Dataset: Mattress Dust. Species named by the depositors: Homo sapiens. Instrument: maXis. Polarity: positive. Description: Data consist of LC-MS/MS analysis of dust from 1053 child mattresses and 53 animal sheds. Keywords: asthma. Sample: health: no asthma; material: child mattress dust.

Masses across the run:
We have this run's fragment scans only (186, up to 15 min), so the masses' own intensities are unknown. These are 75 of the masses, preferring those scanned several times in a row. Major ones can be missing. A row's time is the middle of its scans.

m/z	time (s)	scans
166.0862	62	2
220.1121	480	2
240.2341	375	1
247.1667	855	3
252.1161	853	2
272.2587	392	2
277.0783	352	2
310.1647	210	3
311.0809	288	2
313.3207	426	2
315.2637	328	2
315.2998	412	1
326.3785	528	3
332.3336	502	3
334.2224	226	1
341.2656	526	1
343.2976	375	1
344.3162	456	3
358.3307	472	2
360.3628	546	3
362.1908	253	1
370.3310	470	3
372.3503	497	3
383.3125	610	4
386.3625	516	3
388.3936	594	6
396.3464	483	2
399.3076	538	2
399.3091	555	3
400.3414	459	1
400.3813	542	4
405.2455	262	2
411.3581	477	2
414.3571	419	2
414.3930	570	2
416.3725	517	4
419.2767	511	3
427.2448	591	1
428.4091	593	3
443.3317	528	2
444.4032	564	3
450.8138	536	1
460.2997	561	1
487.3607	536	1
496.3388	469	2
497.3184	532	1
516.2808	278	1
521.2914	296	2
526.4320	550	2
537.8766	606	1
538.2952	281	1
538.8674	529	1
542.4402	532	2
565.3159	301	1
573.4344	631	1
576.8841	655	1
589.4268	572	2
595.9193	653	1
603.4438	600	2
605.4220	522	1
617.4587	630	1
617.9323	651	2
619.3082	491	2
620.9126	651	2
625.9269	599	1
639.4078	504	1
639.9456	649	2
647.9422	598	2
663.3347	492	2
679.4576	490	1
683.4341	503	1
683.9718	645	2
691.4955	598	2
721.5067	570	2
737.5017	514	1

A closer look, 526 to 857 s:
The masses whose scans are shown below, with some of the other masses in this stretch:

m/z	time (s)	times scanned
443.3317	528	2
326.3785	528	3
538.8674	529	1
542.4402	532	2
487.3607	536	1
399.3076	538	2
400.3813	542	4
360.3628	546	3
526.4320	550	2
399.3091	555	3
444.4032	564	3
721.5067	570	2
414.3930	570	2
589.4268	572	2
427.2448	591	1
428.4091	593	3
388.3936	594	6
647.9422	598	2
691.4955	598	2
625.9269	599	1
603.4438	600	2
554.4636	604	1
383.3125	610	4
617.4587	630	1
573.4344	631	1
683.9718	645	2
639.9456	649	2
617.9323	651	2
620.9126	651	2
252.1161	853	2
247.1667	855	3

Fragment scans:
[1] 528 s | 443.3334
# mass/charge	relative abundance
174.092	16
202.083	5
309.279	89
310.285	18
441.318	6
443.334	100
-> Ion formula probably C23H48NaO6+. Another ion of the same compound would help confirm this. Confidence 0.70.

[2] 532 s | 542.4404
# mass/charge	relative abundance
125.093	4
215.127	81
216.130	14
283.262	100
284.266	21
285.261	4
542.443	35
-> Ion formula probably C31H60NO6+. Confidence 0.67.
Candidates for C31H60NO6 [M]+, with the chance of each: CCCCCCCCCCCCCCCC(=O)OCC[N+](C)(C)CCOC(=O)CCCCCCCC(=O)O (in silico): 0.15; not listed: 0.85

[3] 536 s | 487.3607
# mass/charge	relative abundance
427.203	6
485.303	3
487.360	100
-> Composition C25H52NaO7+; not identified further. Another ion of the same compound would help confirm this.

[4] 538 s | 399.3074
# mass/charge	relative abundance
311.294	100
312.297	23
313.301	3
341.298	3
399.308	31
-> [M+Na]+ of C21H44O5; a weak lead is 2-[2-[2-(2-tridecan-7-yloxyethoxy)ethoxy]ethoxy]ethanol, CCCCCCC(CCCCCC)OCCOCCOCCOCCO or something close to it. Confidence 0.51. Likely class: Organooxygen compounds. Another ion of the same compound would help confirm this.

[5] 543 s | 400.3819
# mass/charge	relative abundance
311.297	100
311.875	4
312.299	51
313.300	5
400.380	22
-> [M]+ of C24H50NO3; a weak lead is 2-hydroxyethyl-dimethyl-(2-octadecanoyloxyethyl)azanium, CCCCCCCCCCCCCCCCCC(=O)OCC[N+](C)(C)CCO or something close to it. Confidence 0.59.

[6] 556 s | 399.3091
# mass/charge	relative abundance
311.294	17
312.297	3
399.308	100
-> [M+Na]+ of C21H44O5; a weak lead is 2-[2-[2-(2-tridecan-7-yloxyethoxy)ethoxy]ethoxy]ethanol, CCCCCCC(CCCCCC)OCCOCCOCCOCCO or something close to it. Confidence 0.52. Likely class: Organooxygen compounds. Another ion of the same compound would help confirm this.

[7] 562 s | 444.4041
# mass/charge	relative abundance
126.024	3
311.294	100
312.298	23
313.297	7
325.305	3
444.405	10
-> Ion formula probably C26H54NO4+. Confidence 0.68.
Candidates for C26H54NO4 [M]+, with the chance of each: CCCCCCCCCCCCCCCCCC(=O)OCC[N+](C)(C)CCOCCO (in silico): 0.11; not listed: 0.89

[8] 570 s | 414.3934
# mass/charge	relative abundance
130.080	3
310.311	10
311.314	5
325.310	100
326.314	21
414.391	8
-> C25H52NO3+; most likely C25H52NO3 as [M]+. No structure assigned. Confidence 0.83.
Candidates for C25H52NO3 [M]+, with the chance of each: CCCCCCCCCCCCCCCCCC(=O)OCCC[N+](C)(C)CCO (in silico): 0.11; not listed: 0.89

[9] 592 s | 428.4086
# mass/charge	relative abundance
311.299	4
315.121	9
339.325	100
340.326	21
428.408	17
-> C26H54NO3+; most likely C26H54NO3 as [M]+. No structure assigned. Confidence 0.80.
Candidates for C26H54NO3 [M]+, with the chance of each: CCCCCCCCCCCCCCCCCCCC(=O)OCC[N+](C)(C)CCO (in silico): 0.17; not listed: 0.83

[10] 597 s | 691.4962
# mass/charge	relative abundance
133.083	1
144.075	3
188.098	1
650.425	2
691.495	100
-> Ion formula probably C35H72NaO11+. A better scan would help confirm this.

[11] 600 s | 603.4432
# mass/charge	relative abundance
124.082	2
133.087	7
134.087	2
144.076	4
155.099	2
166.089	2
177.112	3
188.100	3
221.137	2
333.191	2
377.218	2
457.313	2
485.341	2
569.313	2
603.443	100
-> C31H64NaO9+; most likely C31H64O9 as [M+Na]+. No structure assigned. Confidence 0.75.
Candidates for C31H64O9 [M+Na]+, with the chance of each: CCCCCCCCCCCCCCCOCCOCCOCCOCCOCCOCCOCCOCCO: 0.28; CCCCCCCCCCCCCOCCOCCOCCOCCOCCOCCOCCOCCOCC: 0.16; CCCCCCCCCCCCOCC(C)OCC(C)OCC(C)OCCOCCOCCOCCOCCO: 0.04; not listed: 0.52

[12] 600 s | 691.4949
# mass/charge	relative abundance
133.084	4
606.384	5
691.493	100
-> Ion formula probably C35H72NaO11+. Another ion of the same compound would help confirm this.

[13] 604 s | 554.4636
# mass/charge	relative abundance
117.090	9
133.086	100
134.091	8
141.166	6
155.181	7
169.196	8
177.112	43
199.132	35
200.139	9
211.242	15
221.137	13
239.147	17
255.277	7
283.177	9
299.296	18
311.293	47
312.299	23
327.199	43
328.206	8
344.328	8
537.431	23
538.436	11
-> [M+NH4]+ of C29H60O8; a weak lead is CCCCCCCCCCCCCCCOCCOCCOCCOCCOCCOCCOCCO or something close to it. Confidence 0.52. Likely class: Organooxygen compounds.

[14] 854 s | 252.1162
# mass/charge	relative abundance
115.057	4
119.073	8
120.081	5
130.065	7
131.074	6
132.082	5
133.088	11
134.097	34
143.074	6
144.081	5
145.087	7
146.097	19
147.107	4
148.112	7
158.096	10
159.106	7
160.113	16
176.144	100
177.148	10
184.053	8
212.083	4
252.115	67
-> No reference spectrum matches. Ranked ion formulas (unconfirmed): C12H18N3OS+, score 0.42.

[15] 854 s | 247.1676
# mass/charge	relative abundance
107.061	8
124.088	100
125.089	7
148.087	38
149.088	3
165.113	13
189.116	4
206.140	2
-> Ion formula probably C12H19N6+. Confidence 0.74.

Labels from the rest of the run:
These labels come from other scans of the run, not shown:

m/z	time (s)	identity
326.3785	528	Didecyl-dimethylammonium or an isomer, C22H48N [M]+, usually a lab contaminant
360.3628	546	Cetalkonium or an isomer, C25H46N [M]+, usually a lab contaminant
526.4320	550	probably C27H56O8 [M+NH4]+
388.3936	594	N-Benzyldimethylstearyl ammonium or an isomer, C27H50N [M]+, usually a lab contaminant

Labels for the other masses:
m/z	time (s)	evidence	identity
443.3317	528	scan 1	tentatively C23H48NaO6+
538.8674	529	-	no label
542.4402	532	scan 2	tentatively C31H60NO6+
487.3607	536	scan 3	probably C25H52NaO7+
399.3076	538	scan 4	tentatively 2-[2-[2-(2-tridecan-7-yloxyethoxy)ethoxy]ethoxy]ethanol or an isomer, C21H44O5 [M+Na]+, usually a lab contaminant
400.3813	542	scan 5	tentatively 2-hydroxyethyl-dimethyl-(2-octadecanoyloxyethyl)azanium or an isomer, C24H50NO3 [M]+, usually a lab contaminant
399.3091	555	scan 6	tentatively 2-[2-[2-(2-tridecan-7-yloxyethoxy)ethoxy]ethoxy]ethanol or an isomer, C21H44O5 [M+Na]+, usually a lab contaminant
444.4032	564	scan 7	tentatively C26H54NO4+
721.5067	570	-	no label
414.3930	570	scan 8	probably C25H52NO3 [M]+
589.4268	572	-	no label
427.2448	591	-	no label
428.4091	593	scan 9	probably C26H54NO3 [M]+
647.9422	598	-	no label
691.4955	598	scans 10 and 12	tentatively C35H72NaO11+
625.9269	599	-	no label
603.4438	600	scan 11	probably C31H64O9 [M+Na]+
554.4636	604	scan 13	tentatively CCCCCCCCCCCCCCCOCCOCCOCCOCCOCCOCCOCCO or an isomer, C29H60O8 [M+NH4]+, usually a lab contaminant
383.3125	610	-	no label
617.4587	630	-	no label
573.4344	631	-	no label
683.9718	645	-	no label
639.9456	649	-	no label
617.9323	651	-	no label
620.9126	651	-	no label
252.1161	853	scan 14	no label
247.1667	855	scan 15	tentatively C12H19N6+